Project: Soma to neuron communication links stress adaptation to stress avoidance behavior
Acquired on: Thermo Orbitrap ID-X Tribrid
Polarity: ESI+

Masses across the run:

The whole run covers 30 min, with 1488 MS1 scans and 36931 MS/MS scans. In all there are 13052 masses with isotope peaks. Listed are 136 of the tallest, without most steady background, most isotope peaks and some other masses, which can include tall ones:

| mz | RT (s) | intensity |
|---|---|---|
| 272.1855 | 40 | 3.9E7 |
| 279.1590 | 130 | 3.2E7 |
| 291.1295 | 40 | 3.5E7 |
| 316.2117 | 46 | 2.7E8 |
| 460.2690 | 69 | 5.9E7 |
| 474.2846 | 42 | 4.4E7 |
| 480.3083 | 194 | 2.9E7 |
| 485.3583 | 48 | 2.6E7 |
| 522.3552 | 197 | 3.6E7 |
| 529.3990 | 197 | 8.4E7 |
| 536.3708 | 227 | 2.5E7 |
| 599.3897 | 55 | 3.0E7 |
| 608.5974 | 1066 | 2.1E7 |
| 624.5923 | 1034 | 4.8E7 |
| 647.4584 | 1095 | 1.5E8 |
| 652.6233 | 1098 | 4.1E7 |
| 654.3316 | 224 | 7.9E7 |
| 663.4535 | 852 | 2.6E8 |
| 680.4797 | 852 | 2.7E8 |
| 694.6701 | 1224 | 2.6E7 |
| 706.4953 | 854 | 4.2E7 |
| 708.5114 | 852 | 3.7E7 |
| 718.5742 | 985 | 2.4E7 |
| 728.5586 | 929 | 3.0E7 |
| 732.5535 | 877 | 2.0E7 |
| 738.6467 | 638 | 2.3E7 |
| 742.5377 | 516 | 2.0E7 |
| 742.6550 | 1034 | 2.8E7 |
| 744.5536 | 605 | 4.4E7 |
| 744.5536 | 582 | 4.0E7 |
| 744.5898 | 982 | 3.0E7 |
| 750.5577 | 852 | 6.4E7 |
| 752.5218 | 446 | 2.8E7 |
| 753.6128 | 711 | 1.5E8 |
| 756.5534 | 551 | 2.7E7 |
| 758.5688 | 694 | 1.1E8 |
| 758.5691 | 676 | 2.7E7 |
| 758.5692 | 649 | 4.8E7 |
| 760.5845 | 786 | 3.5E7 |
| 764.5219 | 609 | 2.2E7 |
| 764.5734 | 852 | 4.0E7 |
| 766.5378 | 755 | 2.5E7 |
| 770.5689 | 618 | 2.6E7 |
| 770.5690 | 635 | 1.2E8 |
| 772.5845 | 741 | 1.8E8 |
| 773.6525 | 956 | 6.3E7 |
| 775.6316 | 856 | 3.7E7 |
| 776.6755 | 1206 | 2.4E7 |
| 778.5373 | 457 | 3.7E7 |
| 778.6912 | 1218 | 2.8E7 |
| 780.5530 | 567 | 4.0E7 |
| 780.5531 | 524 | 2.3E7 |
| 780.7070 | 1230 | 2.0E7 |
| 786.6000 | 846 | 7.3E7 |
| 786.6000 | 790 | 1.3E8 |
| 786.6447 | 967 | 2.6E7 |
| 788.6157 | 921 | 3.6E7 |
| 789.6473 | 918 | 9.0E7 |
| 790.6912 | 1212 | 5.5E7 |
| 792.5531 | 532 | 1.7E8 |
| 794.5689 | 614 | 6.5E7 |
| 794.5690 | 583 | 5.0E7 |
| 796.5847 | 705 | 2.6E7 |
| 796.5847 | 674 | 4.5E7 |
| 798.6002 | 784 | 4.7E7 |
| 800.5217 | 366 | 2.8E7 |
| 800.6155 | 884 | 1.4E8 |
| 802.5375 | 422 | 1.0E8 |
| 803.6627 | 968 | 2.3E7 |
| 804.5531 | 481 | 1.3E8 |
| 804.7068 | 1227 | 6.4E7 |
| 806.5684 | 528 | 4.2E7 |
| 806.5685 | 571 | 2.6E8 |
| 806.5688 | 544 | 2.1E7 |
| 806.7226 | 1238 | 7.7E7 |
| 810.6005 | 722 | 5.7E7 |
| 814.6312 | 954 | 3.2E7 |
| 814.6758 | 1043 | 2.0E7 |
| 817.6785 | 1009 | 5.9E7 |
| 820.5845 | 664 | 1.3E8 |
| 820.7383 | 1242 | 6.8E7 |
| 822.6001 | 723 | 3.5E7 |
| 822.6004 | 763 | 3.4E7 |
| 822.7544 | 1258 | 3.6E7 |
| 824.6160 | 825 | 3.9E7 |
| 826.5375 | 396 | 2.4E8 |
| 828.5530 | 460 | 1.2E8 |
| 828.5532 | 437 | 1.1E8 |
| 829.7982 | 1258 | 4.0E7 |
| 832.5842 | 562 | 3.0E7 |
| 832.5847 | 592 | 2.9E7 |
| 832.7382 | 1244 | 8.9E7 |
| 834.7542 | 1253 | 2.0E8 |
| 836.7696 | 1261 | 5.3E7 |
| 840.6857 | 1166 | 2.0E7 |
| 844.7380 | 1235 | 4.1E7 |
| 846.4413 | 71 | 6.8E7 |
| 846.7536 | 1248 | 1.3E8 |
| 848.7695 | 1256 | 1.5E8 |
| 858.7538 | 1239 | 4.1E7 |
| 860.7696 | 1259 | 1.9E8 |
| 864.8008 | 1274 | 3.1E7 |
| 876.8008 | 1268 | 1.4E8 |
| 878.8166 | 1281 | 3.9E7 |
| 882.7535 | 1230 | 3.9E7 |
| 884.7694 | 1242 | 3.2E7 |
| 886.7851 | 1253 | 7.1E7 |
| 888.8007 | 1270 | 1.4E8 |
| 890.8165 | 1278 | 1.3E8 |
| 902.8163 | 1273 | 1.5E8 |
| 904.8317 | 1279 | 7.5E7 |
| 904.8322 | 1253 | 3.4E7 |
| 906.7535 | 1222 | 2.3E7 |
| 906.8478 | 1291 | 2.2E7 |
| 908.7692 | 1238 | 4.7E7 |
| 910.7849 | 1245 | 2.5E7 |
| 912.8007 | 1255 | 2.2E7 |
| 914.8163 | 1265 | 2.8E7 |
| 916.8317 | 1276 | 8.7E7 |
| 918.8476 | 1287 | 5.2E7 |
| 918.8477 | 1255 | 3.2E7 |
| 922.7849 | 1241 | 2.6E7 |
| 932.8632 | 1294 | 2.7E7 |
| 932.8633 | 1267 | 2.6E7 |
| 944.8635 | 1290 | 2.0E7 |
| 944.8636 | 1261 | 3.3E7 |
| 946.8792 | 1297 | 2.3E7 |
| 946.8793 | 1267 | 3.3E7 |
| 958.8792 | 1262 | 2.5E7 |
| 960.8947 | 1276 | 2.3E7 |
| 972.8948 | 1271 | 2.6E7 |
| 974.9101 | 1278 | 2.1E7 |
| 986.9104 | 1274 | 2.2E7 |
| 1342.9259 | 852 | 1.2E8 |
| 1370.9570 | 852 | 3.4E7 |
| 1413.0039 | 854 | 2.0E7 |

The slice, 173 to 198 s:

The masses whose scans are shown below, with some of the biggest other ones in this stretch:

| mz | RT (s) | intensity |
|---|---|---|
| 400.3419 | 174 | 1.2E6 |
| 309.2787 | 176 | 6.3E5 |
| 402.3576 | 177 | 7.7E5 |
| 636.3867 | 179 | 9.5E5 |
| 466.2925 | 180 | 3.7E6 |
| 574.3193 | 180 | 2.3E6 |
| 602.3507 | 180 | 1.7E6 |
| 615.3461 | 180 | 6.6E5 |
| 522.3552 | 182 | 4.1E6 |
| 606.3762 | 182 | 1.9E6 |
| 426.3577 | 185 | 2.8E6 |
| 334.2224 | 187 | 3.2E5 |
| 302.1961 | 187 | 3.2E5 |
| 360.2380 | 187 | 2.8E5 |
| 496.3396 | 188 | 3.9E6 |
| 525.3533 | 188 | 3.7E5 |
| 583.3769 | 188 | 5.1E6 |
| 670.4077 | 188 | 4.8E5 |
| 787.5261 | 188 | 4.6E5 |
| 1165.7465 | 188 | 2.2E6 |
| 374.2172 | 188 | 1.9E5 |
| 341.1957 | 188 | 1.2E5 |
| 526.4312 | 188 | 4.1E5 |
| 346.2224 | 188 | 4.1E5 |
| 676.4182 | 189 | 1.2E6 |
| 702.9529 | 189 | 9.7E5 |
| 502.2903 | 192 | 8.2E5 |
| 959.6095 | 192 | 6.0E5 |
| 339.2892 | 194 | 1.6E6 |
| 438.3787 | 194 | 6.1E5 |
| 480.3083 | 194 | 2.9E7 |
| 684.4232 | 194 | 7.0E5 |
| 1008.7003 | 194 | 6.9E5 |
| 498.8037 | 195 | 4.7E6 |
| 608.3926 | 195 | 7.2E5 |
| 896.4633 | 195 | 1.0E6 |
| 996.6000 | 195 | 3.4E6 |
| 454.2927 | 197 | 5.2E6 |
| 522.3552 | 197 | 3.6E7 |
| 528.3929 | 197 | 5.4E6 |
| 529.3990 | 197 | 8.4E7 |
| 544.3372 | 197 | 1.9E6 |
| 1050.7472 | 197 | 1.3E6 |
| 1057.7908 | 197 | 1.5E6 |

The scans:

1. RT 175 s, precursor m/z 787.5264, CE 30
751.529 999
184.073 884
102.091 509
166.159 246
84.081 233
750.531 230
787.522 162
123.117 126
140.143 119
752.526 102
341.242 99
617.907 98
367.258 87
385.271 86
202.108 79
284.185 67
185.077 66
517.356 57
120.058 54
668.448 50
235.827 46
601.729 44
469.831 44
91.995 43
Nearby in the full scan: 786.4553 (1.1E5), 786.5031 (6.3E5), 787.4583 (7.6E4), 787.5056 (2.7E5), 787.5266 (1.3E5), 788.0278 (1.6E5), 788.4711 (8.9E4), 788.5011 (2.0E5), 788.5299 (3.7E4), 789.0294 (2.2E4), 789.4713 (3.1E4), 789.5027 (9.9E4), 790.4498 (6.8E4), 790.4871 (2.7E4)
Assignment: By mass alone: 166.159 C11H20N+, 140.143 C9H18N+, 123.117 C9H15+, 102.091 C5H12NO+, 84.081 C5H10N+. Formula: undetermined. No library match. The spectrum may be mixed.

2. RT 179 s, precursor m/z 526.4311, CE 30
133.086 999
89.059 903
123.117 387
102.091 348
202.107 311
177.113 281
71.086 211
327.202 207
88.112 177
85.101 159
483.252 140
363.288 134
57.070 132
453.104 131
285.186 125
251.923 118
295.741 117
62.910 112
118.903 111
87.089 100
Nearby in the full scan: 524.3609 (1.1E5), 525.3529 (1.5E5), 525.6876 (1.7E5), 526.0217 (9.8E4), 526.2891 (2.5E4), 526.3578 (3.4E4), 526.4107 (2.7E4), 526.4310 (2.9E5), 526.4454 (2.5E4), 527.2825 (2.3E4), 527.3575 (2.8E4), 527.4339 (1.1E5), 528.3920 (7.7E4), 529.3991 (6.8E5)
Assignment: Best ion formula, uncertain: C27H60NO8+. The spectrum may be mixed.
Annotated peaks: 57.070 C4H9+ | 71.086 C5H11+ | 85.101 C6H13+ | 123.117 C9H15+ | 202.107 C9H16NO4+

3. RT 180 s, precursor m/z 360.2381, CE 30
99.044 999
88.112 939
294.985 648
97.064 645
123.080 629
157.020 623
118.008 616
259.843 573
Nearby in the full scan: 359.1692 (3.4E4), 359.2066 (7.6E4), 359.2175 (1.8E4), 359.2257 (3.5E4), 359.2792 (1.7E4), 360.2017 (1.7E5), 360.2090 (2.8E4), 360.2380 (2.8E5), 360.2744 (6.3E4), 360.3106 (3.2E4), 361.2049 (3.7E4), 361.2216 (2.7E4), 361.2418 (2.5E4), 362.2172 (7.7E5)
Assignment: Ion formula C18H34NO6+; adduct and structure open. A better scan would help confirm this. The spectrum may be mixed.
Annotated peaks: 88.112 C5H14N+ | 97.064 C6H9O+ | 99.044 C5H7O2+ | 123.080 C8H11O+

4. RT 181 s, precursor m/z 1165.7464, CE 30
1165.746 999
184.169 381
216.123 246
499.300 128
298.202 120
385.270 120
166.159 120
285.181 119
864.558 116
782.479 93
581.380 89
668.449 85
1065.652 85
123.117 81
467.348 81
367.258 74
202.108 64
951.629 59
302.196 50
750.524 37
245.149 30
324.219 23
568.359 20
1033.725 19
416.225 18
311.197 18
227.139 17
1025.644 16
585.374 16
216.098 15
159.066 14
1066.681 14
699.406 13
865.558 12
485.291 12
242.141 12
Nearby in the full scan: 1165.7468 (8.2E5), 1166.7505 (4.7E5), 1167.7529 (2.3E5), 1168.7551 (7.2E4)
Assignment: By mass alone: 166.159 C11H20N+, 123.117 C9H15+. Formula: undetermined. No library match.

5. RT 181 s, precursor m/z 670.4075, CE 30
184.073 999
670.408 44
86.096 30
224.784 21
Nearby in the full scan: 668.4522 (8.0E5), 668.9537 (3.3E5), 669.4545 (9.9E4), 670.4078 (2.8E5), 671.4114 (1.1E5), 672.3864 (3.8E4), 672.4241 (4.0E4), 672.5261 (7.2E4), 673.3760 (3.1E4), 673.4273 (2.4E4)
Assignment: Best ion formula, uncertain: C35H61NO9P+. A better scan would help confirm this.
Annotated peaks: 184.073 C5H15NO4P+ | 670.408 precursor

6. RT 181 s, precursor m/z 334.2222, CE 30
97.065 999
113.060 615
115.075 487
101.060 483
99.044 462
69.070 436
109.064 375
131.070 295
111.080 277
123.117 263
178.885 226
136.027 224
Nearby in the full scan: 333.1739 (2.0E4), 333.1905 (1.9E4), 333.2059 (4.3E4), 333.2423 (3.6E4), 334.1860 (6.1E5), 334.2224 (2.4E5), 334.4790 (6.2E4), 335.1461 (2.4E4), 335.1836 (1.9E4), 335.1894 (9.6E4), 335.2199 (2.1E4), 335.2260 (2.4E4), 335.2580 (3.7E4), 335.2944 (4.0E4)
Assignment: Likely formula C16H28O6 ([M+NH4]+, ion C16H32NO6+). The spectrum may be mixed.
Annotated peaks: 69.070 C5H9+ | 97.065 C6H9O+ | 99.044 C5H7O2+ | 101.060 C5H9O2+ | 109.064 C7H9O+ | 111.080 C7H11O+ | 113.060 C6H9O2+ | 115.075 C6H11O2+ | 123.117 C9H15+ | 131.070 C6H11O3+

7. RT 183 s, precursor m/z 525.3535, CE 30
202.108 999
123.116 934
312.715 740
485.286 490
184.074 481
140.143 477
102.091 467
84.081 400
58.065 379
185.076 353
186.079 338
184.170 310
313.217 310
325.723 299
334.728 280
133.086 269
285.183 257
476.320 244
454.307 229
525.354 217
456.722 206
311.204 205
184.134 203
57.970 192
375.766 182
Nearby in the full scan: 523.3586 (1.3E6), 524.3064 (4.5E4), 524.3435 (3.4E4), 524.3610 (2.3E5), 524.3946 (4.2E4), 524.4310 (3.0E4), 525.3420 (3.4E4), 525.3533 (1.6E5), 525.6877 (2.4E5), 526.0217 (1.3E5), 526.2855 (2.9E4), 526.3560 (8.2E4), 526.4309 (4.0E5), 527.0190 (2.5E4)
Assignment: By mass alone: 140.143 C9H18N+, 133.086 C6H13O3+, 123.116 C9H15+, 102.091 C5H12NO+, 84.081 C5H10N+, 58.065 C3H8N+. Formula: undetermined. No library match. The spectrum may be mixed.

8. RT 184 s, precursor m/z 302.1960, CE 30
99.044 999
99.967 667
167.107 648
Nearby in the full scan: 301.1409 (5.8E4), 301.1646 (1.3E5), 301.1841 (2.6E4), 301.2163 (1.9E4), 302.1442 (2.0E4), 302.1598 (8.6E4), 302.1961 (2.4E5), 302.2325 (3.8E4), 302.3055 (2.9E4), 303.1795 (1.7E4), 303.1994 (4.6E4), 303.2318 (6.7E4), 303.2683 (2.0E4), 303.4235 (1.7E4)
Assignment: Best ion formula, uncertain: C15H28NO5+.

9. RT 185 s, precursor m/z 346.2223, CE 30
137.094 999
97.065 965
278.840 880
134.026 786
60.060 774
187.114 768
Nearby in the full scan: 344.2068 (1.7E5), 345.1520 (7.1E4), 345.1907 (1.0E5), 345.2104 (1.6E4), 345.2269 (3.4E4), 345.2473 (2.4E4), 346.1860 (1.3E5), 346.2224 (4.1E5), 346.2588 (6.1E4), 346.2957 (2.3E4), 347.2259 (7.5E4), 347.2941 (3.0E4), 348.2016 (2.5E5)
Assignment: Best ion formula, uncertain: C17H32NO6+. A better scan would help confirm this. Much of the strong signal is not assigned to this ion.

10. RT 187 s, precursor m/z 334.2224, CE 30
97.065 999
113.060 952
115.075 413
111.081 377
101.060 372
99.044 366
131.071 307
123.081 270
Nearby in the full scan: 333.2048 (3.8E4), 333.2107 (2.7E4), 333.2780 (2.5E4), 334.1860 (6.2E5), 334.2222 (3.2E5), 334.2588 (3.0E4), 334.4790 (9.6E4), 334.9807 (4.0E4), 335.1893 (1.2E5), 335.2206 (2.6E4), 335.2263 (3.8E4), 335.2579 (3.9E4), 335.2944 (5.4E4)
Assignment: Likely formula C16H28O6 ([M+NH4]+, ion C16H32NO6+). The spectrum may be mixed.
Annotated peaks: 97.065 C6H9O+ | 99.044 C5H7O2+ | 101.060 C5H9O2+ | 111.081 C7H11O+ | 113.060 C6H9O2+ | 115.075 C6H11O2+ | 123.081 C8H11O+ | 131.071 C6H11O3+

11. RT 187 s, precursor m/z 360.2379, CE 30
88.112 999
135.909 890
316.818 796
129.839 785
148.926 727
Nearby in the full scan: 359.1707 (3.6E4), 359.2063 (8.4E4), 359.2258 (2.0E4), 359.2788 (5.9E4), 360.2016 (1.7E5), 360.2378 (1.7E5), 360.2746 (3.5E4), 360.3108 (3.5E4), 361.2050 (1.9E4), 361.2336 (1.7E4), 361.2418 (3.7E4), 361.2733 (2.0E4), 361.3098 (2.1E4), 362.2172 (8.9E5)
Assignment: Ion formula C18H34NO6+; adduct and structure open. A better scan would help confirm this. Much of the strong signal is not assigned to this ion. The spectrum may be mixed.

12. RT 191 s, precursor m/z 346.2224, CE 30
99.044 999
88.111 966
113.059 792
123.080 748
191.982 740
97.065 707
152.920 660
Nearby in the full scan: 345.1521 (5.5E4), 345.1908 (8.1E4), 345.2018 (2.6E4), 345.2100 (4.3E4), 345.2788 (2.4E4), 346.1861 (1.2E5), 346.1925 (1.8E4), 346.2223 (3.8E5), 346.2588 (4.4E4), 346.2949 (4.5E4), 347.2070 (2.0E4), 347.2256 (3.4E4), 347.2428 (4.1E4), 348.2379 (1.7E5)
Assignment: Best ion formula, uncertain: C17H32NO6+. A better scan would help confirm this.
Annotated peaks: 88.111 C5H14N+ | 97.065 C6H9O+ | 99.044 C5H7O2+ | 113.059 C6H9O2+ | 123.080 C8H11O+
Chance of each structure for C17H28O6 [M+NH4]+: C=CC(=O)OCCCOCC(C)(C)COCCCOC(=O)C=C: 0.11 | none of these: 0.89

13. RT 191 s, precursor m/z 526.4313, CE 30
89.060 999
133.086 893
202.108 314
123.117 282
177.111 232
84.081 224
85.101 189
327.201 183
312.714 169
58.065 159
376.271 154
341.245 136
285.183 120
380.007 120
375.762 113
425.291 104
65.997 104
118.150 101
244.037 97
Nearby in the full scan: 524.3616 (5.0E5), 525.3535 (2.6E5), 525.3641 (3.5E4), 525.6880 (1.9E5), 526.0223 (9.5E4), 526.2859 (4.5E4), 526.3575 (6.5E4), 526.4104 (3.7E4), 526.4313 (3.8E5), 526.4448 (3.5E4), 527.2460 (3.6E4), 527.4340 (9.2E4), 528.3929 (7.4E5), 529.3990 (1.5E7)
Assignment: Best ion formula, uncertain: C27H60NO8+. A better scan would help confirm this. The spectrum may be mixed.
Annotated peaks: 85.101 C6H13+ | 123.117 C9H15+ | 327.201 C14H31O8+

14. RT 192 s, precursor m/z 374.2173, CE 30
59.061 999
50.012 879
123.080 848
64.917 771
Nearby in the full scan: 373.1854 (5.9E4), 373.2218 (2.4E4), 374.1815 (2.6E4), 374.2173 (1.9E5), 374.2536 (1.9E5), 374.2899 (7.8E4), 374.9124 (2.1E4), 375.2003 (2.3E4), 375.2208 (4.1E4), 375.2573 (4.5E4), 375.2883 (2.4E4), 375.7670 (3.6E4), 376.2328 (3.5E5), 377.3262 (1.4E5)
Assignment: Best ion formula, uncertain: C18H32NO7+. A better scan would help confirm this. Much of the strong signal is not assigned to this ion. The spectrum may be mixed.

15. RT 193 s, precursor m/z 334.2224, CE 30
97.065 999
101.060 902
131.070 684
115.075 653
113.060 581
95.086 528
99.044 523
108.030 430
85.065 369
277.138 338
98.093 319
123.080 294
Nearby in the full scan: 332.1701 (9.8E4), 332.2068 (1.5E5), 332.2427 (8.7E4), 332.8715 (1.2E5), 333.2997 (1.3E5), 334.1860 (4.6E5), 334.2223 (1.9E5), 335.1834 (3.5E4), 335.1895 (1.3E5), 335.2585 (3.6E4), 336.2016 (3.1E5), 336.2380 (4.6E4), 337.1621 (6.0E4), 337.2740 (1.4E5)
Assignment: Likely formula C16H28O6 ([M+NH4]+, ion C16H32NO6+). The spectrum may be mixed.
Annotated peaks: 85.065 C5H9O+ | 95.086 C7H11+ | 97.065 C6H9O+ | 99.044 C5H7O2+ | 101.060 C5H9O2+ | 113.060 C6H9O2+ | 115.075 C6H11O2+ | 123.080 C8H11O+ | 131.070 C6H11O3+

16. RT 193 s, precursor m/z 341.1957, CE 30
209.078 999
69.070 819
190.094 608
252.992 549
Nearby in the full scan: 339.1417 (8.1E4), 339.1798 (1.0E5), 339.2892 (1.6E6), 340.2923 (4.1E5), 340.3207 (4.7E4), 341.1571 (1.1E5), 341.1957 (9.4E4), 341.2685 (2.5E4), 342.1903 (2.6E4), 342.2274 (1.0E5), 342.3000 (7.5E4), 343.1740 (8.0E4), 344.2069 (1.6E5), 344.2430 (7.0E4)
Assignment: Best ion formula, uncertain: C18H29O6+. A better scan would help confirm this. The spectrum may be mixed.

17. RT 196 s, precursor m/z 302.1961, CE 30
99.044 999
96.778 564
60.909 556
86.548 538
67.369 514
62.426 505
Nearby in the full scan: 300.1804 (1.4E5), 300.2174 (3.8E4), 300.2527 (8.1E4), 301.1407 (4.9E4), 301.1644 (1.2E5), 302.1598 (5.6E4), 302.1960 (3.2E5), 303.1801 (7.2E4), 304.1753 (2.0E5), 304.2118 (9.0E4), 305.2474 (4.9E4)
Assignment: Best ion formula, uncertain: C15H28NO5+. A better scan would help confirm this. Much of the strong signal is not assigned to this ion.

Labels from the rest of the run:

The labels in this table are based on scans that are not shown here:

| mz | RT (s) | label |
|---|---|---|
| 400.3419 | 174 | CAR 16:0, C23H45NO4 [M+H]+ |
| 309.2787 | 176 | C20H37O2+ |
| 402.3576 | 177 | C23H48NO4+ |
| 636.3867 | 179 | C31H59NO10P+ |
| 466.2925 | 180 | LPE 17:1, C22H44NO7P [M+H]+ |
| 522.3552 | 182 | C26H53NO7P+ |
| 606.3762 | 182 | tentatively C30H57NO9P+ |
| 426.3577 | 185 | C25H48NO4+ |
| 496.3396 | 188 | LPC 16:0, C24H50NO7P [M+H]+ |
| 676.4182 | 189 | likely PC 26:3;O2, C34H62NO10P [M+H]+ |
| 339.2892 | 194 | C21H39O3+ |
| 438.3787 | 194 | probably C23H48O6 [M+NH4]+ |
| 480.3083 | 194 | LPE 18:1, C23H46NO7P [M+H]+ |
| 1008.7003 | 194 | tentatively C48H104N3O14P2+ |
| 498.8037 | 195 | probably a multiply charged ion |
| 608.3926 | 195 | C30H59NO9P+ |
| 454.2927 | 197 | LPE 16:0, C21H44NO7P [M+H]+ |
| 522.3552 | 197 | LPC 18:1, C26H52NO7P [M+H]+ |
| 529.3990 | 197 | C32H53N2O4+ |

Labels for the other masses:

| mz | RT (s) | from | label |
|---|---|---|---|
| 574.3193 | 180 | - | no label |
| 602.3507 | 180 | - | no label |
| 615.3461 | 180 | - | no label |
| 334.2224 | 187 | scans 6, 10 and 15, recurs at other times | probably C16H28O6 [M+NH4]+ (the spectrum may be mixed) (perhaps background, or a peak's tail) |
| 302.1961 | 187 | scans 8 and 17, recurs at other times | tentatively C15H28NO5+ (perhaps background, or a peak's tail) |
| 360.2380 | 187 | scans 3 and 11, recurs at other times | probably C18H34NO6+ (the spectrum may be mixed) (perhaps background, or a peak's tail) |
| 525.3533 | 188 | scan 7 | no label |
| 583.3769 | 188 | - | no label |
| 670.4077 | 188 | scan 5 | tentatively C35H61NO9P+ |
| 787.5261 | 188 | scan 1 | no label |
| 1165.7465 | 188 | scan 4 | no label |
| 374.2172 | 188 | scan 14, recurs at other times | tentatively C18H32NO7+ (the spectrum may be mixed) (perhaps background, or a peak's tail) |
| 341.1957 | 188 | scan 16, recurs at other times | tentatively C18H29O6+ (the spectrum may be mixed) (perhaps background, or a peak's tail) |
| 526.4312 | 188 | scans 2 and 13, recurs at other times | tentatively C27H60NO8+ (the spectrum may be mixed) (perhaps background, or a peak's tail) |
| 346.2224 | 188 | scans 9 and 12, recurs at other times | tentatively C17H32NO6+ (the spectrum may be mixed) (perhaps background, or a peak's tail) |
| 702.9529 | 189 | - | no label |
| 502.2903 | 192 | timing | probably [M+Na]+ of the molecule that gives 480.3083 (LPE 18:1) |
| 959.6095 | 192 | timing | probably [2M+H]+ of the molecule that gives 480.3083 (LPE 18:1) |
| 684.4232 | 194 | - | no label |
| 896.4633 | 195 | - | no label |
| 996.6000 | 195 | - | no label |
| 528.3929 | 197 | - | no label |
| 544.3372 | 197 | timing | probably [M+Na]+ of the molecule that gives 522.3552 (LPC 18:1) |
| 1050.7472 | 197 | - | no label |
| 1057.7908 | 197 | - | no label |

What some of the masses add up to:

- At 194 s, 3 masses probably come from one molecule, LPE 18:1 (C23H46NO7P): 480.3083 [M+H]+, 502.2903 [M+Na]+ and 959.6095 [2M+H]+.
- At 197 s, 2 masses probably come from one molecule, LPC 18:1 (C26H52NO7P): 522.3552 [M+H]+ and 544.3372 [M+Na]+.